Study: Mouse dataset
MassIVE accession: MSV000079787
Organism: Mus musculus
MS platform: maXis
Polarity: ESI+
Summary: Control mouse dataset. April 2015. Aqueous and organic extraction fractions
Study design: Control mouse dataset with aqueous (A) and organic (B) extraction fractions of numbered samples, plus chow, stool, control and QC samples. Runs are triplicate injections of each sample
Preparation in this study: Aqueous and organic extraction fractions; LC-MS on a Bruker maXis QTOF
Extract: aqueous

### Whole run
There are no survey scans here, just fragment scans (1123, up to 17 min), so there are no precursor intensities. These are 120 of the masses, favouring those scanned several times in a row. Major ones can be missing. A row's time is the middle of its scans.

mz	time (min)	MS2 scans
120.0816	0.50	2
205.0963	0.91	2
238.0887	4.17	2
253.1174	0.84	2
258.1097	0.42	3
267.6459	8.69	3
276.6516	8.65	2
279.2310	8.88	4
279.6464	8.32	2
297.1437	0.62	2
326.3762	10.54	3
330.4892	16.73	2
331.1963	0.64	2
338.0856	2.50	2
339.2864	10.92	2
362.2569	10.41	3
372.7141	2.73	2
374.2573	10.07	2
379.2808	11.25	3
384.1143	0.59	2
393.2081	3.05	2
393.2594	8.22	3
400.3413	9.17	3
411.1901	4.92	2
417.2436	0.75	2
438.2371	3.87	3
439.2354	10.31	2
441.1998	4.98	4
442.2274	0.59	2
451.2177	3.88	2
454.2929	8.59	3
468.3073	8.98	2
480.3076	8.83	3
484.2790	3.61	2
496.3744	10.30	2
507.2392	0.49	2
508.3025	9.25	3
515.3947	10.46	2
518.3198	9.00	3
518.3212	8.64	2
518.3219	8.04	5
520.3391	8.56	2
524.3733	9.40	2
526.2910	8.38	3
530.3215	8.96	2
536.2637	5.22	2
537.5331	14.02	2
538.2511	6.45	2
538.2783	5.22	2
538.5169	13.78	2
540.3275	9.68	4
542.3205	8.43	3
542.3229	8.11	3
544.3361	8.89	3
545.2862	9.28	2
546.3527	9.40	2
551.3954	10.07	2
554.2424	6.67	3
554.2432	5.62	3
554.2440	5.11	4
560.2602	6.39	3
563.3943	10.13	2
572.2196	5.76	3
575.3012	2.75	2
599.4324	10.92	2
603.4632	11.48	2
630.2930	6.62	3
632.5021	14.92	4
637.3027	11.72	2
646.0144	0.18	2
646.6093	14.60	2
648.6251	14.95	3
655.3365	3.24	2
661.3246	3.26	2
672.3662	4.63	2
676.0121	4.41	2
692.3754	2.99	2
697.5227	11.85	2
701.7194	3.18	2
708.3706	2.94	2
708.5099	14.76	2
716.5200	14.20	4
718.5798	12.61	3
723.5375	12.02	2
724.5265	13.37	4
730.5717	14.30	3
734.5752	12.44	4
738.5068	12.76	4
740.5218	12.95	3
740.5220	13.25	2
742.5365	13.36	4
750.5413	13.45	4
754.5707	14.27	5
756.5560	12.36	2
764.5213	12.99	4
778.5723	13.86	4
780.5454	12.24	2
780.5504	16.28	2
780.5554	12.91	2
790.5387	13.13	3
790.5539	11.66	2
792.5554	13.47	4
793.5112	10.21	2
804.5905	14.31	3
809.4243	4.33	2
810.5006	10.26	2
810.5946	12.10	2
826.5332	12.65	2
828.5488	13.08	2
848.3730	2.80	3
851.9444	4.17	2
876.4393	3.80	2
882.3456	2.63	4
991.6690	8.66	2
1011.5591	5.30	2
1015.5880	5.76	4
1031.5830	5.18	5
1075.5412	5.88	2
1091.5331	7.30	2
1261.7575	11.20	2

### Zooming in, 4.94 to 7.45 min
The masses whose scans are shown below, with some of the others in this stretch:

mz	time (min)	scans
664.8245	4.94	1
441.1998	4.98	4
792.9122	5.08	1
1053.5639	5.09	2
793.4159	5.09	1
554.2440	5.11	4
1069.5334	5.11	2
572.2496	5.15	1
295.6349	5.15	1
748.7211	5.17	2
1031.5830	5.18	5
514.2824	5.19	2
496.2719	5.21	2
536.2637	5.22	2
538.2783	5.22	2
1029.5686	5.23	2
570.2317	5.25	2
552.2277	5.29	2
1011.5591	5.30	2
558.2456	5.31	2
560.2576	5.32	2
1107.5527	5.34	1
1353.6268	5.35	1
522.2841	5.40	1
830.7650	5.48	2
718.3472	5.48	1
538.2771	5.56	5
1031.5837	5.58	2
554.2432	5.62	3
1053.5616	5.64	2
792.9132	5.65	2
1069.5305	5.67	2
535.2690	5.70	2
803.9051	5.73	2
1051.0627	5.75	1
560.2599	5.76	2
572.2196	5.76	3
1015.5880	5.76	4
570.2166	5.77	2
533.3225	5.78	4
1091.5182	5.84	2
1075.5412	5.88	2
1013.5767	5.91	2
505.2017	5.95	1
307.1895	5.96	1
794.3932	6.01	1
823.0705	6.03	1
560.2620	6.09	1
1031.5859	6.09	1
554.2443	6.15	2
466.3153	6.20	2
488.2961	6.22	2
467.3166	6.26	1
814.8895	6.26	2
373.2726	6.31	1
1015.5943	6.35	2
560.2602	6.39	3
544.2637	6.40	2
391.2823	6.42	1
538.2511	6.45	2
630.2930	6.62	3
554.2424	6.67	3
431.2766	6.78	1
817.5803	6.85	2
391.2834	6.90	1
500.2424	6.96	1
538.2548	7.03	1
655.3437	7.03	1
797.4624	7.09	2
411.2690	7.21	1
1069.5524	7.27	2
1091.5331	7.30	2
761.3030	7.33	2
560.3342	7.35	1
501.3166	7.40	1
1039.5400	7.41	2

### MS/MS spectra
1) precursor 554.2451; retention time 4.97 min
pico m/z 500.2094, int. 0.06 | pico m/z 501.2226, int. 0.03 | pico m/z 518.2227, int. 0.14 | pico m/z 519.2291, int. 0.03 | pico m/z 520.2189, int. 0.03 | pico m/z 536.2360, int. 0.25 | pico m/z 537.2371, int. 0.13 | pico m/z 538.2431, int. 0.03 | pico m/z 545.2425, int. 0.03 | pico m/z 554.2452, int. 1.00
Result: Losses from the precursor: H2O to 536.2360, 2 H2O to 518.2227. Tentative formulas, best first: C30H34F2N3O5+ 0.15. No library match.

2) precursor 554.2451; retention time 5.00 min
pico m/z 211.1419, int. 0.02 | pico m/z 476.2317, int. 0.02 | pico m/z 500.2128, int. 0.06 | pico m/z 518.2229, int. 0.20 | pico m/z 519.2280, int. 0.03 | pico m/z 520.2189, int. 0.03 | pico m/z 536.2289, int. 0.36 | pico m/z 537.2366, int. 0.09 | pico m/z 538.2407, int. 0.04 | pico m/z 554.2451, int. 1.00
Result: Losses from the precursor: 2 H2O to 518.2229, 3 H2O to 500.2128. Formula: undetermined. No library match.

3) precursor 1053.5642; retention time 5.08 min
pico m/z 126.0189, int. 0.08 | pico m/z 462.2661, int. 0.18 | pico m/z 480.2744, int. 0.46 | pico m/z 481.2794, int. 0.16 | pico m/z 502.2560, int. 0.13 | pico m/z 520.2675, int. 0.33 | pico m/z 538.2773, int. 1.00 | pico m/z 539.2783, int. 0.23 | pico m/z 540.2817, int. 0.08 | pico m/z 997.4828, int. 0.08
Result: Composition C52H90N2NaO14S2+; not identified further. Some main peaks are unassigned, so the spectrum may be mixed.

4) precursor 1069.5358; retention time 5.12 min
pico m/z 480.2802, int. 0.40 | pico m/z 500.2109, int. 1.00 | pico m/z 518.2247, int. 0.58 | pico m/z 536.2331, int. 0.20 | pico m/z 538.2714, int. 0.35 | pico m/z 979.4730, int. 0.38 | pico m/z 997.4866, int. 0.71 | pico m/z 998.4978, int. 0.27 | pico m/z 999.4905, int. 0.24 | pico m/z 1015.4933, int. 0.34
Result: Tentative composition C52H90KN2O14S2+. This ion alone may not settle the call.
Peak formulas, by exact mass:
- 1015.4933 C48H84KN2O14S2+
- 999.4905 C49H84KO14S2+
- 998.4978 C49H85KNO13S2+
- 997.4866 C48H82KN2O13S2+
- 979.4730 C48H80KN2O12S2+

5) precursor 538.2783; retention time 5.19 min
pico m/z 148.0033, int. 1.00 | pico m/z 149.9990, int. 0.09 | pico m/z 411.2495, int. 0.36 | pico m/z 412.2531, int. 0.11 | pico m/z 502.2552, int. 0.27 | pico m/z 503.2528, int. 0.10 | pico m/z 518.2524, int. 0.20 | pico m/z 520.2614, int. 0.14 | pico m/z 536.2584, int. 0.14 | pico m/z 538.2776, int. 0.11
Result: Likely formula C26H45NO7S ([M+Na]+, ion C26H45NNaO7S+). Class: Steroids and steroid derivatives.
Chance of each structure for C26H45NO7S [M+Na]+:
- taurohyocholic acid, CC(CCC(=O)NCCS(=O)(=O)O)C1CCC2C3C(O)C(O)C4CC(O)CCC4(C)C3CCC12C (16%)
- Taurocholic acid, CC(CCC(=O)NCCS(=O)(=O)O)C1CCC2C3C(O)CC4CC(O)CCC4(C)C3CC(O)C12C (12%)
- CC(CCC(=O)NCCS(=O)(=O)O)C1CCC2C3CC(O)C4CC(O)CCC4(C)C3CC(O)C12C (4%)
- CC(CCC(=O)NCCS(=O)(=O)O)C1CCC2C3C(O)CC4CC(O)CCC4(C)C3C(O)CC12C (3%)
- something else (65%)

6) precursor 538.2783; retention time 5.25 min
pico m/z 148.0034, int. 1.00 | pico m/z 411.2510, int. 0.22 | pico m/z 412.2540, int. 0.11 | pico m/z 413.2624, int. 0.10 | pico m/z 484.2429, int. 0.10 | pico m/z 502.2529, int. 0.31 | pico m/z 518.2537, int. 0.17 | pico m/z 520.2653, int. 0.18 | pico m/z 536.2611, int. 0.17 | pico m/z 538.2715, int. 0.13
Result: Likely formula C26H45NO7S ([M+Na]+, ion C26H45NNaO7S+). Class: Steroids and steroid derivatives.
Chance of each structure for C26H45NO7S [M+Na]+:
- taurohyocholic acid, CC(CCC(=O)NCCS(=O)(=O)O)C1CCC2C3C(O)C(O)C4CC(O)CCC4(C)C3CCC12C (16%)
- Taurocholic acid, CC(CCC(=O)NCCS(=O)(=O)O)C1CCC2C3C(O)CC4CC(O)CCC4(C)C3CC(O)C12C (12%)
- CC(CCC(=O)NCCS(=O)(=O)O)C1CCC2C3CC(O)C4CC(O)CCC4(C)C3CC(O)C12C (4%)
- CC(CCC(=O)NCCS(=O)(=O)O)C1CCC2C3C(O)CC4CC(O)CCC4(C)C3C(O)CC12C (3%)
- something else (65%)
Peak formulas, by exact mass:
- 520.2653 C26H43NNaO6S+
- 413.2624 C24H38NaO4+

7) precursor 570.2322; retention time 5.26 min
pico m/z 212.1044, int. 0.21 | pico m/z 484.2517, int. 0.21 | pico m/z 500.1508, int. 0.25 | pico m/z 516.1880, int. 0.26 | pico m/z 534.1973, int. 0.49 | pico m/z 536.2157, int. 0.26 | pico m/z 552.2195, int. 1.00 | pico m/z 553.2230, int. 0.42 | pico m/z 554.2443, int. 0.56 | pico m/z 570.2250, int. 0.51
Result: Losses from the precursor: H2O to 552.2195. Formula: undetermined. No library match.

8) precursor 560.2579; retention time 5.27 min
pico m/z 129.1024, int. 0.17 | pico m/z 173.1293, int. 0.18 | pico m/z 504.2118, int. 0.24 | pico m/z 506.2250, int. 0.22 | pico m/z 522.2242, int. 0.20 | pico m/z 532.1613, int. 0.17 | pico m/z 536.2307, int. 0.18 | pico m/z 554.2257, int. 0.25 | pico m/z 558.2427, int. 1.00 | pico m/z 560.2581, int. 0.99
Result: Losses from the precursor: 3 H2O to 506.2250. Formula: undetermined. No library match.

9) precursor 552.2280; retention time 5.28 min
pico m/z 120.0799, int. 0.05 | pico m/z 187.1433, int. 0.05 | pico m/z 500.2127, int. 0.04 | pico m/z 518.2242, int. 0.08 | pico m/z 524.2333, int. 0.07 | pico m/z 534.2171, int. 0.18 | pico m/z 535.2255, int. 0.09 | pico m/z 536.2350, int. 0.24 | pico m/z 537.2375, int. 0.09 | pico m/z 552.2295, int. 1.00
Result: Losses from the precursor: H2O to 534.2171, CO to 524.2333. Tentative formulas, best first: C30H32F2N3O5+ 0.25; C20H40N3NaO11P+ 0.15. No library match.

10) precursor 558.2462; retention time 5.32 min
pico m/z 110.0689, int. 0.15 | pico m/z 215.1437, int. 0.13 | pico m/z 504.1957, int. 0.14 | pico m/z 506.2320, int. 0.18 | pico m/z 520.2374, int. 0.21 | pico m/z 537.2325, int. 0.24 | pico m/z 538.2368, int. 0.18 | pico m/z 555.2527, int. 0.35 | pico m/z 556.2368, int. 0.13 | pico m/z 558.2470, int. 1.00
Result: Losses from the precursor: HF to 538.2368. Formula: undetermined. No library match.

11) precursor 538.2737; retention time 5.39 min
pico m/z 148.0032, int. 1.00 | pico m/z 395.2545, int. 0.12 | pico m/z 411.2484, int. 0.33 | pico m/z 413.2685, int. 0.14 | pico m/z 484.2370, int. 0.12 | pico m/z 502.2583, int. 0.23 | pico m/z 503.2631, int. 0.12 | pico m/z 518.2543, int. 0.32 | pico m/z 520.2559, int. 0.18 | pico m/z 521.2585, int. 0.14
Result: Likely formula C26H45NO7S ([M+Na]+, ion C26H45NNaO7S+).
Chance of each structure for C26H45NO7S [M+Na]+:
- taurohyocholic acid, CC(CCC(=O)NCCS(=O)(=O)O)C1CCC2C3C(O)C(O)C4CC(O)CCC4(C)C3CCC12C (16%)
- Taurocholic acid, CC(CCC(=O)NCCS(=O)(=O)O)C1CCC2C3C(O)CC4CC(O)CCC4(C)C3CC(O)C12C (12%)
- CC(CCC(=O)NCCS(=O)(=O)O)C1CCC2C3CC(O)C4CC(O)CCC4(C)C3CC(O)C12C (4%)
- CC(CCC(=O)NCCS(=O)(=O)O)C1CCC2C3C(O)CC4CC(O)CCC4(C)C3C(O)CC12C (3%)
- something else (65%)

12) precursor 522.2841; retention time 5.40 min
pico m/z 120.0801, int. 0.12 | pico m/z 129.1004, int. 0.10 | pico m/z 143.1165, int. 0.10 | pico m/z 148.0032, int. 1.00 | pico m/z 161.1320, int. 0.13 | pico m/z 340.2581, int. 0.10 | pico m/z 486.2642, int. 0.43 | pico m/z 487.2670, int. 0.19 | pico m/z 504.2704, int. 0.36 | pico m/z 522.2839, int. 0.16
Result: Composition C26H45NNaO6S+; not identified further. Class: Steroids and steroid derivatives.
Chance of each structure for C26H45NO6S [M+Na]+:
- Taurodeoxycholic acid, CC(CCC(=O)NCCS(=O)(=O)O)C1CCC2C3CCC4CC(O)CCC4(C)C3CC(O)C12C (11%)
- Taurochenodeoxycholic acid, CC(CCC(=O)NCCS(=O)(=O)O)C1CCC2C3C(O)CC4CC(O)CCC4(C)C3CCC12C (5%)
- something else (84%)
Peak formulas, by exact mass:
- 522.2839 C26H45NNaO6S+ precursor
- 504.2704 C26H43NNaO5S+
- 340.2581 C21H35NNaO+
- 161.1320 C12H17+
- 120.0801 C8H10N+

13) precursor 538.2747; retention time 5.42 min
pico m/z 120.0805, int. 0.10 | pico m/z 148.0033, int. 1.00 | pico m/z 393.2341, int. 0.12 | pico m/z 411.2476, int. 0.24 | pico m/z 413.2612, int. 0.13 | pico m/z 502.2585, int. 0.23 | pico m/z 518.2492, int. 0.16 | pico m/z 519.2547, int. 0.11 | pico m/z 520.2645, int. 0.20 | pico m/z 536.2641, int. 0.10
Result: Likely formula C26H45NO7S ([M+Na]+, ion C26H45NNaO7S+). Class: Steroids and steroid derivatives.
Chance of each structure for C26H45NO7S [M+Na]+:
- taurohyocholic acid, CC(CCC(=O)NCCS(=O)(=O)O)C1CCC2C3C(O)C(O)C4CC(O)CCC4(C)C3CCC12C (16%)
- Taurocholic acid, CC(CCC(=O)NCCS(=O)(=O)O)C1CCC2C3C(O)CC4CC(O)CCC4(C)C3CC(O)C12C (12%)
- CC(CCC(=O)NCCS(=O)(=O)O)C1CCC2C3CC(O)C4CC(O)CCC4(C)C3CC(O)C12C (4%)
- CC(CCC(=O)NCCS(=O)(=O)O)C1CCC2C3C(O)CC4CC(O)CCC4(C)C3C(O)CC12C (3%)
- something else (65%)
Peak formulas, by exact mass:
- 520.2645 C26H43NNaO6S+
- 413.2612 C24H38NaO4+
- 120.0805 C8H10N+

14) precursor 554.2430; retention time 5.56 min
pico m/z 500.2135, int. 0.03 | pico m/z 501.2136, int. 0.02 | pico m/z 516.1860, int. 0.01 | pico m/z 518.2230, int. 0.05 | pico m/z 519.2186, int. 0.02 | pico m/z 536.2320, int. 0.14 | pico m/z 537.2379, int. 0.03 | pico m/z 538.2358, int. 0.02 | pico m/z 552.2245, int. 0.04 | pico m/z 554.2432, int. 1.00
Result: Losses from the precursor: H2O to 536.2320, 2 H2O to 518.2230, 3 H2O to 500.2135. Tentative formulas, best first: C30H34F2N3O5+ 0.17. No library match.

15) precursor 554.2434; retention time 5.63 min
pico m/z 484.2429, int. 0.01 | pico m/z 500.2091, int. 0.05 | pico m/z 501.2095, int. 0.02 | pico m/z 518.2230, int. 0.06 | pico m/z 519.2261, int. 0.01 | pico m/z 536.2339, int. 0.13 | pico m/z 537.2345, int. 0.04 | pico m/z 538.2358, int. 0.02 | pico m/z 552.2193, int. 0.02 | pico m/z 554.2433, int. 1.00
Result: Losses from the precursor: H2O to 536.2339, 2 H2O to 518.2230, 3 H2O to 500.2091. Formula: undetermined. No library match.

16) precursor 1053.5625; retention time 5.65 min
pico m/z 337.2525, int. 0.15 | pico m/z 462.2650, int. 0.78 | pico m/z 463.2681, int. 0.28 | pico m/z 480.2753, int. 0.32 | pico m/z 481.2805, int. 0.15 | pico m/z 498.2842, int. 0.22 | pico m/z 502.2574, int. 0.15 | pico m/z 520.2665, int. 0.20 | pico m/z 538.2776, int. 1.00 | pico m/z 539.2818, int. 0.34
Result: Composition C52H90N2NaO14S2+; not identified further. Class: Steroids and steroid derivatives.

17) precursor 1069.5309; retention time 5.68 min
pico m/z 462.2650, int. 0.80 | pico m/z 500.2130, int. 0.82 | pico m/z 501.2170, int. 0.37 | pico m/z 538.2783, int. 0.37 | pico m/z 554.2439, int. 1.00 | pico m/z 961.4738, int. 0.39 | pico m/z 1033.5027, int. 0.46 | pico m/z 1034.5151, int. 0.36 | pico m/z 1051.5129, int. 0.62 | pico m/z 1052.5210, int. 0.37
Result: Losses from the precursor: H2O to 1051.5129, 2 H2O to 1033.5027. Formula: undetermined. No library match.

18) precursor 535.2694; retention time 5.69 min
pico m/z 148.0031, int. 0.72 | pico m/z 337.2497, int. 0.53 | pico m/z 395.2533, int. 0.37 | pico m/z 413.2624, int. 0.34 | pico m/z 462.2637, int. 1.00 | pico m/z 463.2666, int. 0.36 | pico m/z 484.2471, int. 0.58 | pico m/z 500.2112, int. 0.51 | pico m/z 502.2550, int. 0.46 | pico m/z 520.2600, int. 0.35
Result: Formula: undetermined. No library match.

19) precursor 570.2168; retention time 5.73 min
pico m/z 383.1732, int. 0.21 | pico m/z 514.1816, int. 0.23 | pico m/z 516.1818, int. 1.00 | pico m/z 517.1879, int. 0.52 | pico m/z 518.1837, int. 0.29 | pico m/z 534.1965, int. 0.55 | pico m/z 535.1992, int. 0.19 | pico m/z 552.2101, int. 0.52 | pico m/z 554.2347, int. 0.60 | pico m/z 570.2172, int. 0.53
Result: Losses from the precursor: 2 H2O to 534.1965, 3 H2O to 516.1818. Formula: undetermined. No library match.

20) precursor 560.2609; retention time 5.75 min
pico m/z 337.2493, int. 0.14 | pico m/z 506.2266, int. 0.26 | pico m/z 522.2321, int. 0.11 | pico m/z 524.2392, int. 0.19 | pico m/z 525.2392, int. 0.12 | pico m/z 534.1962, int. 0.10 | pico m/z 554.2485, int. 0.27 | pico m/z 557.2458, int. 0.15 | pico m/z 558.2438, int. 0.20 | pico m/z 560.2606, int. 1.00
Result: Losses from the precursor: 2 H2O to 524.2392, 3 H2O to 506.2266. Formula: undetermined. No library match.

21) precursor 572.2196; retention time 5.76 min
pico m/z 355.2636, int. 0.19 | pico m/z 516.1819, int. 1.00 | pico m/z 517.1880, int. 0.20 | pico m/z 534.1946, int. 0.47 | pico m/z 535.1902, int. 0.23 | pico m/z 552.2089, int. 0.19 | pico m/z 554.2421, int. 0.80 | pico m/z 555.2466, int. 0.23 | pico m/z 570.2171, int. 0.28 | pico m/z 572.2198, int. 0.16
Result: Formula: undetermined. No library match.

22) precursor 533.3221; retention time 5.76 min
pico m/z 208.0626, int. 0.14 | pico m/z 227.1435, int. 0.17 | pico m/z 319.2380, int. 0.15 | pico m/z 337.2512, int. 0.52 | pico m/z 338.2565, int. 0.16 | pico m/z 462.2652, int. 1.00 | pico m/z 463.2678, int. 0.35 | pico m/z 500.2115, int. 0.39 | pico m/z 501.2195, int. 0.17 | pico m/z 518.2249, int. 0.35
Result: Tentatively Taurocholic acid, CC(CCC(=O)NCCS(=O)(=O)O)C1CCC2C3C(O)CC4CC(O)CCC4(C)C3CC(O)C12C (C26H45NO7S, [M+NH4]+). Class: Steroids and steroid derivatives.
Chance of each structure for C26H45NO7S [M+NH4]+:
- Taurocholic acid, CC(CCC(=O)NCCS(=O)(=O)O)C1CCC2C3C(O)CC4CC(O)CCC4(C)C3CC(O)C12C (69%)
- CC(CCC(=O)NCCS(=O)(=O)O)C1CCC2C3(O)CCC4CC(O)CCC4(C)C3CC(O)C12C (7%)
- CC1CC(O)CC2CC(O)C3C(CC(O)C4(C)C(C(C)CCC(=O)NCCS(=O)(=O)O)CCC34)C12 (3%)
- something else (21%)
Peak formulas, by exact mass:
- 462.2652 C26H40NO4S+
- 227.1435 C16H19O+
- 208.0626 C7H14NO4S+

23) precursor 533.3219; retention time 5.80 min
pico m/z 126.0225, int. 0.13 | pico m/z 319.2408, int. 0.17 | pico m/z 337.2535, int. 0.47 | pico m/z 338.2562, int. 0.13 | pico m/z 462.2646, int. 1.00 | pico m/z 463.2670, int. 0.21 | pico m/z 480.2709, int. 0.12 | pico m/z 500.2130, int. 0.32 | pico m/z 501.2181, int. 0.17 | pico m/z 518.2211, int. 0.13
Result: Taurocholic acid, CC(CCC(=O)NCCS(=O)(=O)O)C1CCC2C3C(O)CC4CC(O)CCC4(C)C3CC(O)C12C or a close isomer (C26H45NO7S, [M+NH4]+).
Chance of each structure for C26H45NO7S [M+NH4]+:
- Taurocholic acid, CC(CCC(=O)NCCS(=O)(=O)O)C1CCC2C3C(O)CC4CC(O)CCC4(C)C3CC(O)C12C (36%)
- CC(CCC(=O)NCCS(=O)(=O)O)C1CCC2C3(O)CCC4CC(O)CCC4(C)C3CC(O)C12C (6%)
- CC1CC(O)CC2CC(O)C3C(CC(O)C4(C)C(C(C)CCC(=O)NCCS(=O)(=O)O)CCC34)C12 (5%)
- CC(CCC(=O)NCCS(=O)(=O)O)C1CCC2C3CC(O)C4CC(O)CCC4(C)C3CC(O)C12C (4%)
- something else (49%)
Peak formulas, by exact mass:
- 462.2646 C26H40NO4S+
- 126.0225 C2H8NO3S+

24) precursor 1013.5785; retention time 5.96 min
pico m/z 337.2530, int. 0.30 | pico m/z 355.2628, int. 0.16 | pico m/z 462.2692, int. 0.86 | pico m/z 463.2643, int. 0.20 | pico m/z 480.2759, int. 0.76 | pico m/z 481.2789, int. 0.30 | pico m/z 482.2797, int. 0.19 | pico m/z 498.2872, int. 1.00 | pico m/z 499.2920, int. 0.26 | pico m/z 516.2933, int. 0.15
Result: Tentative composition C52H89N2O13S2+. This ion alone may not settle the call.

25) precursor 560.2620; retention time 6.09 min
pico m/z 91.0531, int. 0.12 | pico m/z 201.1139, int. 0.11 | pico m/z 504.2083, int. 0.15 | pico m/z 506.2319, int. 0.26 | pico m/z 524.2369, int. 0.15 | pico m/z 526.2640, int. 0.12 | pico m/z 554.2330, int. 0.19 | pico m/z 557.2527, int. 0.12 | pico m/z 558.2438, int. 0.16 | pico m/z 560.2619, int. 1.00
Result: Losses from the precursor: 3 H2O to 506.2319. Formula: undetermined. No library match.

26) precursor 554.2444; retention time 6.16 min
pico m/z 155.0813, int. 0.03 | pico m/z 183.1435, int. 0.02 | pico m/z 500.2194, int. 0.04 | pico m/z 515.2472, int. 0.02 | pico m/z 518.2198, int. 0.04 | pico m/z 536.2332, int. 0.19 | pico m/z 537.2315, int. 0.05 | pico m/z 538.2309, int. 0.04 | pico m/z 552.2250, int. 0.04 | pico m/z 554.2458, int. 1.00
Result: Losses from the precursor: H2O to 536.2332, 2 H2O to 518.2198. Tentative formulas, best first: C27H37N3NaO8+ 0.37; C33H36N3O3S+ 0.12; C27H35F3N3O6+ 0.11. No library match.

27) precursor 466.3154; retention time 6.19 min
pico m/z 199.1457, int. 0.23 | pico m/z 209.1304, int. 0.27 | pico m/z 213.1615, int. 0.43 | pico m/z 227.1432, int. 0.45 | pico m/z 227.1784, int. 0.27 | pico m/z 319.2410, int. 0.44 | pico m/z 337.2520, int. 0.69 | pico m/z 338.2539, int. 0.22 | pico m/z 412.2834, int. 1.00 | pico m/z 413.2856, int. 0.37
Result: [M+H]+ of C26H43NO6. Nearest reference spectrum glycocholic acid, C12CCC(C(C)CCC(=O)NCC(=O)O)C1(C)C(O)CC1C2C(O)CC2CC(O)CCC21C; the fit is partial, so an isomer is as likely. The spectrum does not separate it from glycohyocholic acid (CC(CCC(=O)NCC(=O)O)C1CCC2C3C(O)C(O)C4CC(O)CCC4(C)C3CCC12C). Class: Lipids and lipid-like molecules > Steroids and steroid derivatives.
Peak formulas, by exact mass:
- 412.2834 C26H38NO3+
- 337.2520 C24H33O+
- 319.2410 C24H31+
- 227.1784 C17H23+
- 227.1432 C16H19O+
- 213.1615 C16H21+
- 209.1304 C16H17+
- 199.1457 C15H19+

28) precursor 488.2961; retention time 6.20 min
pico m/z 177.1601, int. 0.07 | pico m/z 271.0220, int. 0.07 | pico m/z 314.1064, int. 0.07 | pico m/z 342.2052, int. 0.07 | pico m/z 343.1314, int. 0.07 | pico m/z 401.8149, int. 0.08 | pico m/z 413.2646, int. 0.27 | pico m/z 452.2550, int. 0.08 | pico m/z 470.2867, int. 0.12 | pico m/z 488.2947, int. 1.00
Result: Appears at about the same time as scan 27, and the two masses fit one molecule, C26H43NO6, as [M+H]+ there and [M+Na]+ here. So this ion is probably C26H43NNaO6+.

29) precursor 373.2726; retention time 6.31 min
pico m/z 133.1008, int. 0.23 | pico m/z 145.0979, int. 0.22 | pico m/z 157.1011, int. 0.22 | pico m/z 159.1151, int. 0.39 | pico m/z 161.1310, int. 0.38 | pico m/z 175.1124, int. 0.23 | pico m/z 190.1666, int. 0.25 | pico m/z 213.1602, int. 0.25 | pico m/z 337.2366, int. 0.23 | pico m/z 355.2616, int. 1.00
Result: Composition C24H37O3+; not identified further. Class: Steroids and steroid derivatives.
Peak formulas, by exact mass:
- 355.2616 C24H35O2+
- 175.1124 C12H15O+
- 161.1310 C12H17+
- 159.1151 C12H15+
- 157.1011 C12H13+
- 133.1008 C10H13+

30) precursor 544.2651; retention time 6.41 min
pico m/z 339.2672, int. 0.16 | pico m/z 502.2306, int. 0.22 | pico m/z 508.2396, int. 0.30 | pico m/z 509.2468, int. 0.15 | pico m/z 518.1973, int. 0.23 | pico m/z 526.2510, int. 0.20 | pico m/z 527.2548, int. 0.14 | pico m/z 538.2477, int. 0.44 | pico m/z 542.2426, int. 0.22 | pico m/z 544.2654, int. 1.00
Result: Losses from the precursor: H2O to 526.2510. Formula: undetermined. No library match.

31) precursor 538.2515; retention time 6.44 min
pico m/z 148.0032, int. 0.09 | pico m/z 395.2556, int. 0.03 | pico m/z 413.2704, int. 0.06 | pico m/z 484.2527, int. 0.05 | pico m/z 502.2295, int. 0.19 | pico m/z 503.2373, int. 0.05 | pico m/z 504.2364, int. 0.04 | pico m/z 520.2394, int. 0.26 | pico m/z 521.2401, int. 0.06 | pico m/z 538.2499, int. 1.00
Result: Losses from the precursor: H2O to 520.2394, 2 H2O to 502.2295. Tentative formulas, best first: C27H37N3NaO7+ 0.34; C24H41KN3O8+ 0.26. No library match.

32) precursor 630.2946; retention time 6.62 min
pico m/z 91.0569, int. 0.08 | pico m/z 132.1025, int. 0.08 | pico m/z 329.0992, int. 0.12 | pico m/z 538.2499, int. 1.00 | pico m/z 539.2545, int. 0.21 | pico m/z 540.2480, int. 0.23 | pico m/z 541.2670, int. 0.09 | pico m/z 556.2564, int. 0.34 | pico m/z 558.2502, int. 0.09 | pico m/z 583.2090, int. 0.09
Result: Fragments with one fitting formula: 132.1025 C6H14NO2+. Formula: undetermined. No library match.

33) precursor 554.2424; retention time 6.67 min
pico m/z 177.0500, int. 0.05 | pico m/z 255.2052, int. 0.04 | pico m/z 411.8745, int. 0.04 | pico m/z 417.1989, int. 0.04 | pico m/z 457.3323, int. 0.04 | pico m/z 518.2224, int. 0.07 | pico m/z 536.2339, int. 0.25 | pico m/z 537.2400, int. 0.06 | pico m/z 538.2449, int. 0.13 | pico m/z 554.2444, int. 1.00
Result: Losses from the precursor: H2O to 536.2339, 2 H2O to 518.2224. Tentative formulas, best first: C21H41NNaO14+ 0.10. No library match.

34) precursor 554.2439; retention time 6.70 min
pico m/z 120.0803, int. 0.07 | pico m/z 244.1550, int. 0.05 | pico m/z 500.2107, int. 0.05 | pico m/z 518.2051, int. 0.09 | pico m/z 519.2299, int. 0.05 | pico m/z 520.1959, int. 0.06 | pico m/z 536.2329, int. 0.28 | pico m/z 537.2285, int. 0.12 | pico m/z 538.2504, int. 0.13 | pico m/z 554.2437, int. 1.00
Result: Losses from the precursor: H2O to 536.2329, 3 H2O to 500.2107. Fragments with one fitting formula: 120.0803 C8H10N+. Formula: undetermined. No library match.

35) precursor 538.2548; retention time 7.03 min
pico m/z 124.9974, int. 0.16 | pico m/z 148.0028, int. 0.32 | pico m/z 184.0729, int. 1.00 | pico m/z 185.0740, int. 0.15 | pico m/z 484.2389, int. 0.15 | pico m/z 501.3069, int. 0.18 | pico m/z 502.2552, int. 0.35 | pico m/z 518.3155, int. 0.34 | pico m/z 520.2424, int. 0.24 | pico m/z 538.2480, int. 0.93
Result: Losses from the precursor: H2O to 520.2424. Formula: undetermined. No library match.

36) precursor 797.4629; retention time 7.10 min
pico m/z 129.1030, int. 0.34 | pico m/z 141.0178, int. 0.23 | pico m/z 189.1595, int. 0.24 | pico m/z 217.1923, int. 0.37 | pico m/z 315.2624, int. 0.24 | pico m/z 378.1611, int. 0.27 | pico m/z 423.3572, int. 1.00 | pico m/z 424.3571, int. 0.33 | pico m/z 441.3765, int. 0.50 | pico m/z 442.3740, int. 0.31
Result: Fragments with one fitting formula: 129.1030 C6H13N2O+. Formula: undetermined. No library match.

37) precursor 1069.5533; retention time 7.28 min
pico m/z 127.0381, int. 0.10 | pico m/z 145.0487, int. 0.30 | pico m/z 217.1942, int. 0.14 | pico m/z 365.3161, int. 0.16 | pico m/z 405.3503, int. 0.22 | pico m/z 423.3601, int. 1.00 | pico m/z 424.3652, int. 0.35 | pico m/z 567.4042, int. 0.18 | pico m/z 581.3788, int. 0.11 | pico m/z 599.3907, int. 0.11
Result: Likely Soyasaponin bg, CC1=C(O)C(=O)CC(OC2CC(C)(C)CC3C4=CCC5C6(C)CCC(OC7OC(C(=O)O)C(O)C(O)C7OC7OC(CO)C(O)C(O)C7OC7OC(C)C(O)C(O)C7O)C(C)(CO)C6CCC5(C)C4(C)CCC23C)O1 or a close isomer (C54H84O21, [M+H]+).
Peak formulas, by exact mass:
- 599.3907 C36H55O7+
- 423.3601 C30H47O+
- 405.3503 C30H45+
- 365.3161 C27H41+
- 217.1942 C16H25+
- 145.0487 C6H9O4+
- 127.0381 C6H7O3+

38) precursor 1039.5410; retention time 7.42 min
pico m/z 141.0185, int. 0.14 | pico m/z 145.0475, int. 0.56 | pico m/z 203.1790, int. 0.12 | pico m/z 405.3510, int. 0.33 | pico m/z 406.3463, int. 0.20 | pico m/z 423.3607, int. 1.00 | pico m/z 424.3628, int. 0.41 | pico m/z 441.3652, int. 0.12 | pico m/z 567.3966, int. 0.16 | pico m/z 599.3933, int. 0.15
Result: Likely 3-Rha(1-2)Ara(1-2)GluA-22-DDMP Soyasaponenol B (NMR), CC1=C(O)C(=O)CC(OC2CC(C)(C)CC3C4=CCC5C6(C)CCC(OC7OC(C(=O)O)C(O)C(O)C7OC7OCC(O)C(O)C7OC7OC(C)C(O)C(O)C7O)C(C)(CO)C6CCC5(C)C4(C)CCC23C)O1 or a close isomer (C53H82O20, [M+H]+). A better scan would help confirm this.
Chance of each structure for C53H82O20 [M+H]+:
- 3-Rha(1-2)Ara(1-2)GluA-22-DDMP Soyasaponenol B (NMR), CC1=C(O)C(=O)CC(OC2CC(C)(C)CC3C4=CCC5C6(C)CCC(OC7OC(C(=O)O)C(O)C(O)C7OC7OCC(O)C(O)C7OC7OC(C)C(O)C(O)C7O)C(C)(CO)C6CCC5(C)C4(C)CCC23C)O1 (38%)
- something else (62%)
Peak formulas, by exact mass:
- 423.3607 C30H47O+
- 405.3510 C30H45+
- 203.1790 C15H23+
- 141.0185 C6H5O4+

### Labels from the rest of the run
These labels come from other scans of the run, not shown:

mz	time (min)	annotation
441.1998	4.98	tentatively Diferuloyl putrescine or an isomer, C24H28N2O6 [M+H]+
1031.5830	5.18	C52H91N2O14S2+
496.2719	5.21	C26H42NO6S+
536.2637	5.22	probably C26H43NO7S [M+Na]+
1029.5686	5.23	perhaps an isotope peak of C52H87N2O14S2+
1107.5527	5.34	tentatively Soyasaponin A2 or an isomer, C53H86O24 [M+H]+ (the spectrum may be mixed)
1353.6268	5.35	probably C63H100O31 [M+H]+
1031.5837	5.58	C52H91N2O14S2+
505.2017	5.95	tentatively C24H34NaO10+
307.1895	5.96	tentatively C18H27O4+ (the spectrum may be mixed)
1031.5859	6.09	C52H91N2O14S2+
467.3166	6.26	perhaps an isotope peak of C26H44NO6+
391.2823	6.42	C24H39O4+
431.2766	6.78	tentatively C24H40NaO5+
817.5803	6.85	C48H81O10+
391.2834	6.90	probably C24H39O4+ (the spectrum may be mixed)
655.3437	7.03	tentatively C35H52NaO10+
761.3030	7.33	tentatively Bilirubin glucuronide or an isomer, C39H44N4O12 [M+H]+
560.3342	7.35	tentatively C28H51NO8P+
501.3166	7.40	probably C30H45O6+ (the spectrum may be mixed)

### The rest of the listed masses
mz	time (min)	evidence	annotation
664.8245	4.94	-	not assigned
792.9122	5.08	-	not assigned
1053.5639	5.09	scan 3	probably C52H90N2NaO14S2+ (the spectrum may be mixed)
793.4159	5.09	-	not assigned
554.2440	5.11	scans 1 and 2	not assigned
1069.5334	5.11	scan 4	tentatively C52H90KN2O14S2+
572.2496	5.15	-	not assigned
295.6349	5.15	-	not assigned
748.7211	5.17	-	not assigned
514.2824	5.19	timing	probably [M+H]+ of the molecule that gives 536.2637 (C26H43NO7S)
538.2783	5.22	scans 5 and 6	probably C26H45NO7S [M+Na]+
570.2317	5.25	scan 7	not assigned
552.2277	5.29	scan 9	not assigned
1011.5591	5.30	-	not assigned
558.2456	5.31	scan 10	not assigned
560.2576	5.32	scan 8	not assigned
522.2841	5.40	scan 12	C26H45NNaO6S+
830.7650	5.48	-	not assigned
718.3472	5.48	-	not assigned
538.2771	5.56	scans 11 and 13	probably C26H45NO7S [M+Na]+
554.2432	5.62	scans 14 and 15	not assigned
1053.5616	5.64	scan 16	C52H90N2NaO14S2+
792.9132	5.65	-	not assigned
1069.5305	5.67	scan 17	not assigned
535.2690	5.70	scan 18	not assigned
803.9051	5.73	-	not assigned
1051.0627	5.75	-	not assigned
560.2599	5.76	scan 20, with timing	probably [M+2Na-H]+ of the molecule that gives 533.3225 (Taurocholic acid or an isomer)
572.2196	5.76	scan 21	not assigned
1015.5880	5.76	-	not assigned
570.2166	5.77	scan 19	not assigned
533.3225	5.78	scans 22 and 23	Taurocholic acid or an isomer, C26H45NO7S [M+NH4]+
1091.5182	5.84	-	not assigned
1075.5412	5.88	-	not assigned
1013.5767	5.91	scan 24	tentatively C52H89N2O13S2+
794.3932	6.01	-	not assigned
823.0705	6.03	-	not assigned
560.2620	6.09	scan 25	not assigned
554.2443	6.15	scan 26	not assigned
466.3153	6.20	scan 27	tentatively glycocholic acid or an isomer, C26H43NO6 [M+H]+
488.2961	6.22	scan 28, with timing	probably [M+Na]+ of the molecule that gives 466.3153 (tentatively glycocholic acid or an isomer)
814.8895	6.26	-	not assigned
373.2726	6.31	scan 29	C24H37O3+
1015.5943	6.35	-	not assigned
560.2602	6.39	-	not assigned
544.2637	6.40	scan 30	not assigned
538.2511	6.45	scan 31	not assigned
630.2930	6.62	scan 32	not assigned
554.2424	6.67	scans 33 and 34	not assigned
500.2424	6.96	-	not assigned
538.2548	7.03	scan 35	not assigned
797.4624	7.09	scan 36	not assigned
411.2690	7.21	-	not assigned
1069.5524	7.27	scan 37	likely Soyasaponin bg or an isomer, C54H84O21 [M+H]+
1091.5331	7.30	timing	probably [M+Na]+ of the molecule that gives 1069.5524 (likely Soyasaponin bg or an isomer)
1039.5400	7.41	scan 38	likely 3-Rha(1-2)Ara(1-2)GluA-22-DDMP Soyasaponenol B (NMR) or an isomer, C53H82O20 [M+H]+

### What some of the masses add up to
- At 5.22 min, 2 masses probably come from one molecule, C26H43NO7S: 536.2637 [M+Na]+ and 514.2824 [M+H]+.
- At 5.78 min, 2 masses probably come from one molecule, Taurocholic acid or an isomer (C26H45NO7S): 533.3225 [M+NH4]+ and 560.2599 [M+2Na-H]+.
- At 6.20 min, 2 masses probably come from one molecule, tentatively glycocholic acid or an isomer (C26H43NO6): 466.3153 [M+H]+ and 488.2961 [M+Na]+.
- At 7.27 min, 2 masses probably come from one molecule, likely Soyasaponin bg or an isomer (C54H84O21): 1069.5524 [M+H]+ and 1091.5331 [M+Na]+.